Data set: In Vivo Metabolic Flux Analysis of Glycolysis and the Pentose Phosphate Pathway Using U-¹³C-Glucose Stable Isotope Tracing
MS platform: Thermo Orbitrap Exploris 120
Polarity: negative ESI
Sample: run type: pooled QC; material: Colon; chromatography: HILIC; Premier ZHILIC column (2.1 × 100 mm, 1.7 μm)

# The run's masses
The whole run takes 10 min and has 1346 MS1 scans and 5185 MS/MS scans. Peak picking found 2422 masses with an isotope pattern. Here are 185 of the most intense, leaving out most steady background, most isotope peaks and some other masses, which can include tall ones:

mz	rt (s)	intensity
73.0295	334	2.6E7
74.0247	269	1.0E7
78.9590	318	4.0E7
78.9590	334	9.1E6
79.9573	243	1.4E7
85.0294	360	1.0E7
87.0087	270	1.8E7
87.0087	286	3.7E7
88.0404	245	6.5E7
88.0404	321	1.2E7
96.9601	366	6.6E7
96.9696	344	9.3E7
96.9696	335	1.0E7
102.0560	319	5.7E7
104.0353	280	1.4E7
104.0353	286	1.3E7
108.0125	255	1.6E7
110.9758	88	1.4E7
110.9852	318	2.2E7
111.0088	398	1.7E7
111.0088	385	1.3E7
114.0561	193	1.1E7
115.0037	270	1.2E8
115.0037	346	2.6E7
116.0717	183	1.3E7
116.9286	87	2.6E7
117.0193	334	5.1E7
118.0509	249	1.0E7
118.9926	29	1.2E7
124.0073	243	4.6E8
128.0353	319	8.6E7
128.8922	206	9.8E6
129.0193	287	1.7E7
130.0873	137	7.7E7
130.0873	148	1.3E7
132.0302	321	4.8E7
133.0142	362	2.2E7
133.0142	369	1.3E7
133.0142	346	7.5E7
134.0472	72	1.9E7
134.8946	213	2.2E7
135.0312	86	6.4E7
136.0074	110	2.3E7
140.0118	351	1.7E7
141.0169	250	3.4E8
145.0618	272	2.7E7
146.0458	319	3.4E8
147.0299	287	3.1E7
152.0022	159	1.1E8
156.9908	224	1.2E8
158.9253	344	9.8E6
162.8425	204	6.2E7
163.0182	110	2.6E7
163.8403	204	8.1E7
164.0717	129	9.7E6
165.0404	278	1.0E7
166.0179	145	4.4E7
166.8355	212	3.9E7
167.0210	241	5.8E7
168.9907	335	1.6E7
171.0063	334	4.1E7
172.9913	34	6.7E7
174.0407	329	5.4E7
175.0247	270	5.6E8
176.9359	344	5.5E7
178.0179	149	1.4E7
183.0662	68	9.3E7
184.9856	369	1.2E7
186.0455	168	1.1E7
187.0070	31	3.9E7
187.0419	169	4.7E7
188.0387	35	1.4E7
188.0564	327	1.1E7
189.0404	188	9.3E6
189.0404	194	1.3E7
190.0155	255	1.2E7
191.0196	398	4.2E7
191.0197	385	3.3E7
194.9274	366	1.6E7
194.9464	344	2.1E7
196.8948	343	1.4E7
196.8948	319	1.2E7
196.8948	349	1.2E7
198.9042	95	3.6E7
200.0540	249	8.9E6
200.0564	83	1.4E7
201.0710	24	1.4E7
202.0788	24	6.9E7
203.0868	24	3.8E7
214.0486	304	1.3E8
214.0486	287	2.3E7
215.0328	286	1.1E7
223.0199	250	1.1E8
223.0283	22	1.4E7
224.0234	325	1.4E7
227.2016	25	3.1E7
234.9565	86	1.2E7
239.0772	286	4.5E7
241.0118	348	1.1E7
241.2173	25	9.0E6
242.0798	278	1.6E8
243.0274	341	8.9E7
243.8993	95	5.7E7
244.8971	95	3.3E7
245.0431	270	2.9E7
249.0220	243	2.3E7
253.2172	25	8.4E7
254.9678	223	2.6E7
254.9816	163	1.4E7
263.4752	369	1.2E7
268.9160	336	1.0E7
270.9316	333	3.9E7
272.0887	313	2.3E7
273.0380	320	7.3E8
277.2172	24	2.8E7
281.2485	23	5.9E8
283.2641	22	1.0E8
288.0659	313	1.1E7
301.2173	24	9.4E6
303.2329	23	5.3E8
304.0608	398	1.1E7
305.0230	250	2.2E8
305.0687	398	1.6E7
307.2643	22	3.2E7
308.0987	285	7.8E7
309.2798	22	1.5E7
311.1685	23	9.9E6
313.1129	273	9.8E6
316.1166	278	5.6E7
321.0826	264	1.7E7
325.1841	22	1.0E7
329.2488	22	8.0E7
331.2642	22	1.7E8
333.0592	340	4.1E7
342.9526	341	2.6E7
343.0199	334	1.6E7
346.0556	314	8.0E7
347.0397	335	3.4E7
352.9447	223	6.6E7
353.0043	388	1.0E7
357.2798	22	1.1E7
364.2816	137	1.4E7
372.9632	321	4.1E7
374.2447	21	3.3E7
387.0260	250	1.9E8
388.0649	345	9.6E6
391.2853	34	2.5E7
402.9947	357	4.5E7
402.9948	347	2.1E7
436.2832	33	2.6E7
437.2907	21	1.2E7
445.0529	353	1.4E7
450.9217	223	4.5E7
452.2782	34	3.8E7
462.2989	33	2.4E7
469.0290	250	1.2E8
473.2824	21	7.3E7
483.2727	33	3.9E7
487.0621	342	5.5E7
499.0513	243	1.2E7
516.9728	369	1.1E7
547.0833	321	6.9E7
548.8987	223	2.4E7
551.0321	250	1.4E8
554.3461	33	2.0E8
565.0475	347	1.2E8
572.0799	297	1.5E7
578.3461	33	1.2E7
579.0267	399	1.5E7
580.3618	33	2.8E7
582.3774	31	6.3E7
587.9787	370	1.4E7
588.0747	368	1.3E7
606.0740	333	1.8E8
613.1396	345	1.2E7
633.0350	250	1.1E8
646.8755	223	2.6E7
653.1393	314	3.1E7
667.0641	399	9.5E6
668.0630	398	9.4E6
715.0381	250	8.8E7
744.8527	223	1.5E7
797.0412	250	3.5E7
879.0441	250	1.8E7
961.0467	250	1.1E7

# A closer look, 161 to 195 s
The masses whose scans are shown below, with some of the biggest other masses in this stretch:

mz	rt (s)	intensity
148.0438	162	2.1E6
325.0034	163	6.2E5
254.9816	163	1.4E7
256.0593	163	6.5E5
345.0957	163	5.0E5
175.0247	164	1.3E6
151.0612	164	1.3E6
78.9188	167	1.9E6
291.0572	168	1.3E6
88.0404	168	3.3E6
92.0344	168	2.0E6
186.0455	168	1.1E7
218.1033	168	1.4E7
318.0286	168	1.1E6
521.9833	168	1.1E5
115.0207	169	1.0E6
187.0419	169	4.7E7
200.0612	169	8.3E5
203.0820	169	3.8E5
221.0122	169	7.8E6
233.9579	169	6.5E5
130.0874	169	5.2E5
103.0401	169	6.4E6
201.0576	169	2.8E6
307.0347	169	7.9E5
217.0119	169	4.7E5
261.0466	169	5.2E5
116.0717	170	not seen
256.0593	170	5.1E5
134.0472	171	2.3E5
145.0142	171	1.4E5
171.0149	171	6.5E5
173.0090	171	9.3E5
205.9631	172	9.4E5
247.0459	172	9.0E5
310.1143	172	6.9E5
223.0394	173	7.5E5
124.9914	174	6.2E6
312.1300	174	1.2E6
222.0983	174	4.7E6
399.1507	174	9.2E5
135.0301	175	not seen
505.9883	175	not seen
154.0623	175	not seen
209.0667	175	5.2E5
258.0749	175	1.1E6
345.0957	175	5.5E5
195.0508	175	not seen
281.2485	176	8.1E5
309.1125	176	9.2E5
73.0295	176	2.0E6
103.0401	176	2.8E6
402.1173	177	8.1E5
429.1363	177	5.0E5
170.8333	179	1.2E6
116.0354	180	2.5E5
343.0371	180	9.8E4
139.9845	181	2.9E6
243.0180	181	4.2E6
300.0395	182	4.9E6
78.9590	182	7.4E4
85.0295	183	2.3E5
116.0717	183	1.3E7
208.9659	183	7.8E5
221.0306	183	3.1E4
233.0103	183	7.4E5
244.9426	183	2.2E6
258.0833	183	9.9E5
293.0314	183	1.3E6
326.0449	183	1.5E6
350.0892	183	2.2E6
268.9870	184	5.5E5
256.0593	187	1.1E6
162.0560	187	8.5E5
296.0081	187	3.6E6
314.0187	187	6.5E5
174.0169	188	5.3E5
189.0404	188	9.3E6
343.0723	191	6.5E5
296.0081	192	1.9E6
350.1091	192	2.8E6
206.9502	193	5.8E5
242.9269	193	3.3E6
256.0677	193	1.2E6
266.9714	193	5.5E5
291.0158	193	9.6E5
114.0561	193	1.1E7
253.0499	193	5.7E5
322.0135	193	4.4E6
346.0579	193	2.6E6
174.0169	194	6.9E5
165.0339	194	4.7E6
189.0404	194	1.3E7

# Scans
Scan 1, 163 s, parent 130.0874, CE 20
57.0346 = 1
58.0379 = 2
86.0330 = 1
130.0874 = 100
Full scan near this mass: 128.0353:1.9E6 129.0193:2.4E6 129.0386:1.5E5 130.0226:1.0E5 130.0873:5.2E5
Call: Likely formula C6H13NO2 ([M-H]-, ion C6H12NO2-).

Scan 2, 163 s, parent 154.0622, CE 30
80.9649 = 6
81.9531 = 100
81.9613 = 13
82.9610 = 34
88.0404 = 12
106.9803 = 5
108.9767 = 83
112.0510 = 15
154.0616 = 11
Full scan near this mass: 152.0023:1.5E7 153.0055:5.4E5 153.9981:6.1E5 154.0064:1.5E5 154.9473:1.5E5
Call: Best ion formula, uncertain: C6H8N3O2-.

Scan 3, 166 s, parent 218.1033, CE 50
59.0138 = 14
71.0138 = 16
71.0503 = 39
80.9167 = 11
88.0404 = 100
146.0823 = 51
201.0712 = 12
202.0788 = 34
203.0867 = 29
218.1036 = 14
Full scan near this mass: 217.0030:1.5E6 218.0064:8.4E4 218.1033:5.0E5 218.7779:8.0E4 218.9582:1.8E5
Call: Likely formula C9H17NO5 ([M-H]-, ion C9H16NO5-). (p = 0.98).
Annotated peaks: 59.0138 C2H3O2-; 71.0138 C3H3O2-; 71.0503 C4H7O-; 88.0404 C3H6NO2-; 146.0823 C6H12NO3- (loss of C3H4O2); 218.1036 precursor

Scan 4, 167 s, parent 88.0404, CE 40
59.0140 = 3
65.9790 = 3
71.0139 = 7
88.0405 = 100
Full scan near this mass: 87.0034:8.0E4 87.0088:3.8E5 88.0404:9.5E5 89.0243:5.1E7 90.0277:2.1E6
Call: Elutes with scan 3, which has this ion among its fragments, so it may be a piece broken off in the ion source. Without that clue: Likely formula C3H7NO2 ([M-H]-, ion C3H6NO2-). (p = 0.90).
Annotated peaks: 59.0140 C2H3O2- (loss of CH3N); 71.0139 C3H3O2- (loss of NH3); 88.0405 precursor
Structure candidates for C3H7NO2 [M-H]-, most likely first: 8% Alanine, CC(N)C(=O)O; 7% 3-amino-2-hydroxypropanal, NCC(O)C=O (in silico); 6% beta-Alanine, NCCC(=O)O; 79% none of these

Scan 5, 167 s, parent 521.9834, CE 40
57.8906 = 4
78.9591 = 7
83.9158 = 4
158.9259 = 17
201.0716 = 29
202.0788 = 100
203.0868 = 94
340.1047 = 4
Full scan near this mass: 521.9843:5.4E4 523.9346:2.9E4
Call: Composition C10H15N5O14P3-; not identified further.

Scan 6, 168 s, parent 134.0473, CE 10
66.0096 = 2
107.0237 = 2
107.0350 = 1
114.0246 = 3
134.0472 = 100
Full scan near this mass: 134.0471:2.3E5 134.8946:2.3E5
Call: Composition C5H4N5-; not identified further. (p = 1.00)

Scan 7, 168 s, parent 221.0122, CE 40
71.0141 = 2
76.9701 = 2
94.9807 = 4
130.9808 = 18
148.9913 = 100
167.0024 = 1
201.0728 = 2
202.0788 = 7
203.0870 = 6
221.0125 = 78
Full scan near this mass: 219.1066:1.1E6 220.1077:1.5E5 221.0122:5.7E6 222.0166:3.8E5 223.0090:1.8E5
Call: C7H9O6S- fits the precursor's mass; [M-H]- of C7H10O6S. Structure not assigned.
Annotated peaks: 130.9808 C4H3O3S- (loss of C3H6O3); 148.9913 C4H5O4S- (loss of C3H4O2); 221.0125 precursor

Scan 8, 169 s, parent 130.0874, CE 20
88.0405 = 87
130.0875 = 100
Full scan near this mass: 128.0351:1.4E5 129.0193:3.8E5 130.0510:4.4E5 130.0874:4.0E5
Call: Likely formula C6H13NO2 ([M-H]-, ion C6H12NO2-). This scan alone may not settle the call. (p = 0.84) The spectrum may be mixed.
Annotated peaks: 88.0405 C3H6NO2- (loss of C3H6); 130.0875 precursor

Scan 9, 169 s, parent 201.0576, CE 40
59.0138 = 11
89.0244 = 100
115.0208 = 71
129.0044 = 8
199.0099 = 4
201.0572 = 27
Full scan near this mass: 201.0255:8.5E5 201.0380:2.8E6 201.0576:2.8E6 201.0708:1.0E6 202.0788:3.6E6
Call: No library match. No confident formula. By mass alone: 89.0244 C3H5O3-, 59.0138 C2H3O2-. Possible markers: 89.0244 (lactate). The spectrum may be mixed.

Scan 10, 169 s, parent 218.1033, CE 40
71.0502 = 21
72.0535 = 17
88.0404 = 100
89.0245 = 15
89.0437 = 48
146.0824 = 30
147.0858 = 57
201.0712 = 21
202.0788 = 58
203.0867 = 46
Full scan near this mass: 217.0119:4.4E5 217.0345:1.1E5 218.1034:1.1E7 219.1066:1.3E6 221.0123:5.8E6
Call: Tentatively pantothenic acid, CC(C)(CO)C(O)C(=O)NCCC(=O)O (C9H17NO5, [M-H]-). Much of the strong signal is not assigned to this ion.

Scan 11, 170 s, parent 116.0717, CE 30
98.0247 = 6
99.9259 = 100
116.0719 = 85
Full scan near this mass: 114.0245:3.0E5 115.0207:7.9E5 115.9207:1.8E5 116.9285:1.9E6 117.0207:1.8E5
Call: Likely formula C5H11NO2 ([M-H]-, ion C5H10NO2-).

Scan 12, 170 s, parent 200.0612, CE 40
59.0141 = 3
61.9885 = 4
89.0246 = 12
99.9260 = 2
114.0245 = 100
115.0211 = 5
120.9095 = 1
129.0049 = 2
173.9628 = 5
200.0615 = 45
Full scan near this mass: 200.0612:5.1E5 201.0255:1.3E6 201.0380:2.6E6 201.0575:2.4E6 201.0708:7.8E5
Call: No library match. No confident formula.

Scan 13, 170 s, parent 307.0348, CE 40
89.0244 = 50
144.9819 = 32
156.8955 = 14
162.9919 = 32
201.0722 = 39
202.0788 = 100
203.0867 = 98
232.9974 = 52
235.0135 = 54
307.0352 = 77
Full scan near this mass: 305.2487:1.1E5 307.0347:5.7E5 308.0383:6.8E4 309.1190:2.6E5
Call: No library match. No confident formula. Precursor loses C6H10O5 to 144.9819. By mass alone: 89.0244 C3H5O3-. Possible markers: 89.0244 (lactate).

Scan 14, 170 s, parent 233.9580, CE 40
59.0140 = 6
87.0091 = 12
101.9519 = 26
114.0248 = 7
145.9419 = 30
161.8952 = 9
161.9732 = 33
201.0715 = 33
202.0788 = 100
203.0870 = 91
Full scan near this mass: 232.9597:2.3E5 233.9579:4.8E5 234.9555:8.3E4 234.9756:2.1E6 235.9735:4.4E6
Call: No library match. No confident formula.

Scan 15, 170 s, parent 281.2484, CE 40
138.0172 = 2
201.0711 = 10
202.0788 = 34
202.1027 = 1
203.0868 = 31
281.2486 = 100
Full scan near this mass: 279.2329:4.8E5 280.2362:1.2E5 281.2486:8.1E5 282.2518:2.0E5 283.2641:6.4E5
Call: Composition C18H33O2-; not identified further.

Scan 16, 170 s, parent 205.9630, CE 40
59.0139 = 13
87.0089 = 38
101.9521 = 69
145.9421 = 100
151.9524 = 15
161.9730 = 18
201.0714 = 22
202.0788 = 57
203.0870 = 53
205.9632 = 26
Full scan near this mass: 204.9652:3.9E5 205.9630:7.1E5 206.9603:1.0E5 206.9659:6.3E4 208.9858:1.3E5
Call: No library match. No confident formula. Precursor loses CO2 to 161.9730, C2H4O2 to 145.9421.

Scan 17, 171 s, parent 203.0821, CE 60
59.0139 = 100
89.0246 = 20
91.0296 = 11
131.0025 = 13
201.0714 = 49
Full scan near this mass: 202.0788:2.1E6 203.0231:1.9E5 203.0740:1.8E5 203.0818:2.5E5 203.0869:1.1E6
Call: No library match. No confident formula. By mass alone: 59.0139 C2H3O2-. The spectrum may be mixed.

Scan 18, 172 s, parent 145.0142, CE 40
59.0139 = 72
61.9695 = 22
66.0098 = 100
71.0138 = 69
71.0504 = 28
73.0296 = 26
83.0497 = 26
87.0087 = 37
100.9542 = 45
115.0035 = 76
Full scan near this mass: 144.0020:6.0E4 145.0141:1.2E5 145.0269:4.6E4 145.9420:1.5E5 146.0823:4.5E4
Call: Composition C5H5O5-; not identified further. (p = 1.00).
Annotated peaks: 59.0139 C2H3O2- (loss of C3H2O3); 71.0138 C3H3O2- (loss of C2H2O3); 73.0296 C3H5O2- (loss of C2O3); 87.0087 C3H3O3- (loss of C2H2O2); 115.0035 C4H3O4- (loss of CH2O)

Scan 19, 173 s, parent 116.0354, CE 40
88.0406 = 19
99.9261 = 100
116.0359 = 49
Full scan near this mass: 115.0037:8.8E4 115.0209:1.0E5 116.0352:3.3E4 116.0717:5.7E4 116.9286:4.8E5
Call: Likely formula C4H7NO3 ([M-H]-, ion C4H6NO3-). The spectrum may be mixed.

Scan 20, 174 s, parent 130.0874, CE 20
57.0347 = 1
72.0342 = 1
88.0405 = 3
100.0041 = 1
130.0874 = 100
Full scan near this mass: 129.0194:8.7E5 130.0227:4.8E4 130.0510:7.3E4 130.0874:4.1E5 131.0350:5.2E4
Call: Likely formula C6H13NO2 ([M-H]-, ion C6H12NO2-). (p = 0.89).
Annotated peaks: 57.0347 C3H5O- (loss of C3H7NO); 88.0405 C3H6NO2- (loss of C3H6); 130.0874 precursor

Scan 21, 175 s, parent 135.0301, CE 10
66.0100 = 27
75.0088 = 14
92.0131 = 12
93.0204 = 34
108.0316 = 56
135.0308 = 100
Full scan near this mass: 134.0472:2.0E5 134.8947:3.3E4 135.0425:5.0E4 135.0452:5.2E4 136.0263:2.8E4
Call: Composition C4H7O5-; not identified further.

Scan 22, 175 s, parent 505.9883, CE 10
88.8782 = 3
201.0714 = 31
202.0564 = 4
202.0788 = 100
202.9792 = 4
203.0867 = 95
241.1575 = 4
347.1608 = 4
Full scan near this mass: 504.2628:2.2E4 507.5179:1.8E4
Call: Likely copper adduct ion: CuC13H18N3O12Cl-. (p = 0.57)

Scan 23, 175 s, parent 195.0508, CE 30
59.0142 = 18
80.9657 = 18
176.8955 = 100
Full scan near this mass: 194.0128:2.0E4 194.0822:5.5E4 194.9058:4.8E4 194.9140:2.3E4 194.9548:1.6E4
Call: Best ion formula, uncertain: C6H11O7-.

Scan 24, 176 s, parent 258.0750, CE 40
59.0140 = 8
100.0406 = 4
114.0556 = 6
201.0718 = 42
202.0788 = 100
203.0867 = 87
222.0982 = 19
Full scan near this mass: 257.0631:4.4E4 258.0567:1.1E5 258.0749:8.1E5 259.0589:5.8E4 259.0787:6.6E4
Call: Composition C8H17ClNO6-; not identified further. Another ion of the same compound would help confirm this. Much of the strong signal is not assigned to this ion.

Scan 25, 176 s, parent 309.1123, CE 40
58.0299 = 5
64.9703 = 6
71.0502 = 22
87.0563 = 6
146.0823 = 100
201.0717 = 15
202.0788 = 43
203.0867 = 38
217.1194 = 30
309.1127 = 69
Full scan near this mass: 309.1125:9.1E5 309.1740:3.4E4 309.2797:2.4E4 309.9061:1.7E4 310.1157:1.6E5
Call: Formula C11H22N2O6S ([M-H]-), rings plus double bonds: 2. No structure assigned.
Annotated peaks: 58.0299 C2H4NO-; 64.9703 HO2S-; 71.0502 C4H7O-; 87.0563 C3H7N2O-; 146.0823 C6H12NO3-; 217.1194 C9H17N2O4- (loss of C2H4O2S); 309.1127 precursor

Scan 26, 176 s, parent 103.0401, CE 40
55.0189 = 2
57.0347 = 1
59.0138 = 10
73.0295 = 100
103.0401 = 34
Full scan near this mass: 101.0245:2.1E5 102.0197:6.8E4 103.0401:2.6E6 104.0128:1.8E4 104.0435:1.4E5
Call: Composition C4H7O3-; not identified further. (p = 1.00).
Annotated peaks: 59.0138 C2H3O2- (loss of C2H4O); 73.0295 C3H5O2- (loss of CH2O); 103.0401 precursor

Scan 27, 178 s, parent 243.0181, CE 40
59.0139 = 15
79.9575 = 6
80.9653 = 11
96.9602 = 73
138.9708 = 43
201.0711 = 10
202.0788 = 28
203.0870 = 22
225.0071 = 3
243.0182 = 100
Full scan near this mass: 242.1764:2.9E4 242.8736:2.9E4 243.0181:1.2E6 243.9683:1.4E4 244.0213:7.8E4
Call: Likely formula C6H12O8S ([M-H]-, ion C6H11O8S-). (p = 0.99).
Annotated peaks: 59.0139 C2H3O2-; 80.9653 HO3S-; 96.9602 HO4S-; 138.9708 C2H3O5S-; 243.0182 precursor
Structure candidates for C6H12O8S [M-H]-, most likely first: 5% CC1OC(O)C(OS(=O)(=O)O)C(O)C1O (in silico); 5% 2,3,4,5-tetrahydroxy-6-methyloxane-2-sulfonic acid, CC1OC(O)(S(=O)(=O)O)C(O)C(O)C1O; 3% CC(O)C(O)C(O)C(C=O)OS(=O)(=O)O (in silico); 87% none of these

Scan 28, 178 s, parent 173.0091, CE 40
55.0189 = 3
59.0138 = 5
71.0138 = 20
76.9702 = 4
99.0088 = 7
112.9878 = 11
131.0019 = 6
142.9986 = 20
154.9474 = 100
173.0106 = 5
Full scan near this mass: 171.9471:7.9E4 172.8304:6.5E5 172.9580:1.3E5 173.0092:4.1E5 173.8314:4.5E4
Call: Composition C6H5O6-; not identified further. The spectrum may be mixed.

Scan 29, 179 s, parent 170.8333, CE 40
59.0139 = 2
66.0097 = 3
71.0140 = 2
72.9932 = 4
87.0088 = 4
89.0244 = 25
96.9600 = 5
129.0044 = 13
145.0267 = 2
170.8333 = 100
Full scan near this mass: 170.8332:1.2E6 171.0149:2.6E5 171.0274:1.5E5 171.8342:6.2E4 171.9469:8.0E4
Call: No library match. No confident formula.

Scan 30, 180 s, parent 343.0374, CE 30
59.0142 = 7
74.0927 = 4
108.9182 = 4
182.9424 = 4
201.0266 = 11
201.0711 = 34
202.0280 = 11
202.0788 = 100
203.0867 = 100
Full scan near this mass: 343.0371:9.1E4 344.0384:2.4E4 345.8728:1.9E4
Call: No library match. Tentative formulas, best first: C17H12O6P-, score 0.81. If right, neutral C17H13O6P, [M-H]-. By mass alone: 59.0142 C2H3O2-.

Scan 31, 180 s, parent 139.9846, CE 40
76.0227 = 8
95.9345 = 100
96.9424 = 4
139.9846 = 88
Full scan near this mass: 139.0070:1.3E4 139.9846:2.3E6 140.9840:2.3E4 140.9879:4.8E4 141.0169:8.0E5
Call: Tentatively [hydroxysulfonothioyl(methyl)amino]methane, CN(C)S(=O)(O)=S (C2H7NO2S2, [M-H]-). (p = 0.51).
Annotated peaks: 76.0227 C2H6NS- (loss of O2S); 139.9846 precursor
Structure candidates for C2H7NO2S2 [M-H]-, most likely first: 51% [hydroxysulfonothioyl(methyl)amino]methane, CN(C)S(=O)(O)=S; 12% Thiotaurine, NCCS(=O)(O)=S; 4% (hydroxysulfonothioylamino)ethane, CCNS(=O)(O)=S; 33% none of these

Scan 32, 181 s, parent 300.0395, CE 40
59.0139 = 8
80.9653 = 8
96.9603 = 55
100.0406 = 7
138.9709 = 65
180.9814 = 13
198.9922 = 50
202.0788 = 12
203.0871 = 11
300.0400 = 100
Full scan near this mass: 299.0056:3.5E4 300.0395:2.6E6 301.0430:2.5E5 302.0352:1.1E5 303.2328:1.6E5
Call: Likely N-Acetylglucosamine 6-sulfate, CC(=O)NC1C(O)OC(COS(=O)(=O)O)C(O)C1O (C8H15NO9S, [M-H]-). (p = 0.70). Likely class: Organooxygen compounds.
Annotated peaks: 59.0139 C2H3O2- acetate or sugar cross-ring ion; 80.9653 HO3S-; 96.9603 HO4S- hydrogen sulfate; 100.0406 C4H6NO2-; 138.9709 C2H3O5S-; 180.9814 C4H5O6S-; 198.9922 C4H7O7S-; 300.0400 precursor
Structure candidates for C8H15NO9S [M-H]-, most likely first: 70% N-Acetylglucosamine 6-sulfate, CC(=O)NC1C(O)OC(COS(=O)(=O)O)C(O)C1O; 3% N-Acetylgalactosamine 6-sulfate, CC(=O)NC(C=O)C(O)C(O)C(O)COS(=O)(=O)O; 27% none of these

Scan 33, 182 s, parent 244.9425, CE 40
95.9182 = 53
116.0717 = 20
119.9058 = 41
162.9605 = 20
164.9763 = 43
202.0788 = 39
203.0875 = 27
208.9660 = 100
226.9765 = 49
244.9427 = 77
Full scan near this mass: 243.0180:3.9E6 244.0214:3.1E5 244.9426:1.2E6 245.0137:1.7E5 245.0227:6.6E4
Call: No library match. No confident formula. Precursor loses HCl to 208.9660, HPO3 to 164.9763.

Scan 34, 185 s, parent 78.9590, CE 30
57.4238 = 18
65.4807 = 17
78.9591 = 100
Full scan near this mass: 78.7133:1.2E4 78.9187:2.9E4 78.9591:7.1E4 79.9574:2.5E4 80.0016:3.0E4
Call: Composition O3P-; not identified further. May be an in-source fragment.

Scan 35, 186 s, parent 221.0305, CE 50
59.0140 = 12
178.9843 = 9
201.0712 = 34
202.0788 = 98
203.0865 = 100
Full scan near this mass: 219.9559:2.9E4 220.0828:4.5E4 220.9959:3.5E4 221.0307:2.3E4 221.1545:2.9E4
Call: Best ion formula, uncertain: C7H9O8-. Another ion of the same compound would help confirm this. Much of the strong signal is not assigned to this ion. The spectrum may be mixed.

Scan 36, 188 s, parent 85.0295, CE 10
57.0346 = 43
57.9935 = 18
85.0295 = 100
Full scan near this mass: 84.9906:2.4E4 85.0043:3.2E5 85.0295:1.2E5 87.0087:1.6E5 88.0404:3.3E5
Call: Likely formula C4H6O2 ([M-H]-, ion C4H5O2-). (p = 0.92).
Annotated peaks: 57.0346 C3H5O- (loss of CO); 85.0295 precursor
Structure candidates for C4H6O2 [M-H]-, most likely first: 19% Methacrylic acid, C=C(C)C(=O)O; 15% Crotonic acid, CC=CC(=O)O; 10% Cyclopropane carboxylic acid, O=C(O)C1CC1; 3% CC(=O)C(C)=O; 53% none of these

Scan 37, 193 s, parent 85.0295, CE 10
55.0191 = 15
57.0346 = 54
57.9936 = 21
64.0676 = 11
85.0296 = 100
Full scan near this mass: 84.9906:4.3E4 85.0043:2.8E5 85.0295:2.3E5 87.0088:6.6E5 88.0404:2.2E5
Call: Likely formula C4H6O2 ([M-H]-, ion C4H5O2-). (p = 0.96).
Annotated peaks: 55.0191 C3H3O- (loss of CH2O); 57.0346 C3H5O- (loss of CO); 85.0296 precursor
Structure candidates for C4H6O2 [M-H]-, most likely first: 32% Methacrylic acid, C=C(C)C(=O)O; 14% Crotonic acid, CC=CC(=O)O; 54% none of these

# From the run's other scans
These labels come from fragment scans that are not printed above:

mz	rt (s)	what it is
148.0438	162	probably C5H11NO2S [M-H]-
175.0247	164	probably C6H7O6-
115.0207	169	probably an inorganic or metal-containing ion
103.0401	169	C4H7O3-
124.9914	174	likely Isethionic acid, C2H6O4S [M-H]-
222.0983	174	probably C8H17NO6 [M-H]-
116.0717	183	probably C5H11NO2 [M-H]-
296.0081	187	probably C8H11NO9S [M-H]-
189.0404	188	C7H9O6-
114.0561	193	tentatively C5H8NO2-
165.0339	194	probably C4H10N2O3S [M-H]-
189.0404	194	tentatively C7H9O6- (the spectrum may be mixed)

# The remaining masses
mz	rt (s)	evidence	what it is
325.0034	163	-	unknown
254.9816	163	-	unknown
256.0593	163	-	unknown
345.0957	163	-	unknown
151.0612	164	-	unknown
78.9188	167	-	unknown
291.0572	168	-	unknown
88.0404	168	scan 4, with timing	C3H6NO2-, probably an in-source fragment of the molecule that gives 218.1033 (tentatively pantothenic acid)
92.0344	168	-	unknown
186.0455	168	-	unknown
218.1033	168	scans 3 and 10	tentatively pantothenic acid, C9H17NO5 [M-H]- (the spectrum may be mixed)
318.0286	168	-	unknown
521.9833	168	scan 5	probably C10H15N5O14P3-
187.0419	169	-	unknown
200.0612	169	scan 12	unknown
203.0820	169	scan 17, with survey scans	probably an isotope peak of 202.0788
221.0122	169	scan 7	probably C7H10O6S [M-H]-
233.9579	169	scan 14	unknown
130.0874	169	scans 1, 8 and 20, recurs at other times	probably C6H13NO2 [M-H]- (perhaps background, or a peak's tail)
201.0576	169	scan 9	unknown
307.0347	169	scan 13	unknown
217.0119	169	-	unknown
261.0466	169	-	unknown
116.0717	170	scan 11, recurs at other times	probably C5H11NO2 [M-H]- (not in the survey scan, so doubtful) (perhaps background, or a peak's tail)
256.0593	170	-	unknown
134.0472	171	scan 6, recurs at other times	C5H4N5- (perhaps background, or a peak's tail)
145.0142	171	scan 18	C5H5O5-
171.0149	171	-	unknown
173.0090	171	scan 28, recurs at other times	probably C6H5O6- (the spectrum may be mixed) (perhaps background, or a peak's tail)
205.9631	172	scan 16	unknown
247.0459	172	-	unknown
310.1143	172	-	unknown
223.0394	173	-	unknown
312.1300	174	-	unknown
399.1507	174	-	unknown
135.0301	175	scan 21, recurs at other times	probably C4H7O5- (not in the survey scan, so doubtful) (perhaps background, or a peak's tail)
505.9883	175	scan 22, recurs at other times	probably a copper adduct ion (not in the survey scan, so doubtful) (perhaps background, or a peak's tail)
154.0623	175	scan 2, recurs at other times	tentatively C6H8N3O2- (not in the survey scan, so doubtful) (perhaps background, or a peak's tail)
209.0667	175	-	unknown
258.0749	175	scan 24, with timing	probably [M+Cl]- of the molecule that gives 222.0983 (C8H17NO6)
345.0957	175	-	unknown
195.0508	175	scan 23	tentatively C6H11O7- (not in the survey scan, so doubtful)
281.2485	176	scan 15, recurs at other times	probably C18H33O2- (perhaps background, or a peak's tail)
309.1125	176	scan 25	probably C11H22N2O6S [M-H]-
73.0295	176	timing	probably an in-source fragment of the molecule that gives 103.0401 (C4H7O3-)
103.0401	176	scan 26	C4H7O3-
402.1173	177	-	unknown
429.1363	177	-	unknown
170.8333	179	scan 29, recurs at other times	unknown (perhaps background, or a peak's tail)
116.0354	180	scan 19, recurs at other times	probably C4H7NO3 [M-H]- (the spectrum may be mixed) (perhaps background, or a peak's tail)
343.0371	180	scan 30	unknown
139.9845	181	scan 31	tentatively [hydroxysulfonothioyl(methyl)amino]methane, C2H7NO2S2 [M-H]-
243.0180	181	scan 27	probably C6H12O8S [M-H]-
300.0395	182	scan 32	likely N-Acetylglucosamine 6-sulfate, C8H15NO9S [M-H]-
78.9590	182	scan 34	probably O3P-
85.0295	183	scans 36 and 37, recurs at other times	probably C4H6O2 [M-H]- (perhaps background, or a peak's tail)
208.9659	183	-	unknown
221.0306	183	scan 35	tentatively C7H9O8- (the spectrum may be mixed)
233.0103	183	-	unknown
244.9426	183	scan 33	unknown
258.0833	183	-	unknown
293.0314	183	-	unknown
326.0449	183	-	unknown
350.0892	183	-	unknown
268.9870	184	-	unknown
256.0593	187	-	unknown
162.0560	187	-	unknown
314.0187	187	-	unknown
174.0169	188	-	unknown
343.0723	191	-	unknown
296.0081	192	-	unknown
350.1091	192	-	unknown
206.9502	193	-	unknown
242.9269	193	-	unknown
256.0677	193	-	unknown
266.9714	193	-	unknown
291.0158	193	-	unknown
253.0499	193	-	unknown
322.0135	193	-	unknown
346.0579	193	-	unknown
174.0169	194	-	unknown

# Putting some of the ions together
- At 168 s, 2 masses probably come from one molecule, tentatively pantothenic acid (C9H17NO5): 218.1033 [M-H]- and 88.0404 fragment.
- At 174 s, 2 masses probably come from one molecule, C8H17NO6: 222.0983 [M-H]- and 258.0749 [M+Cl]-.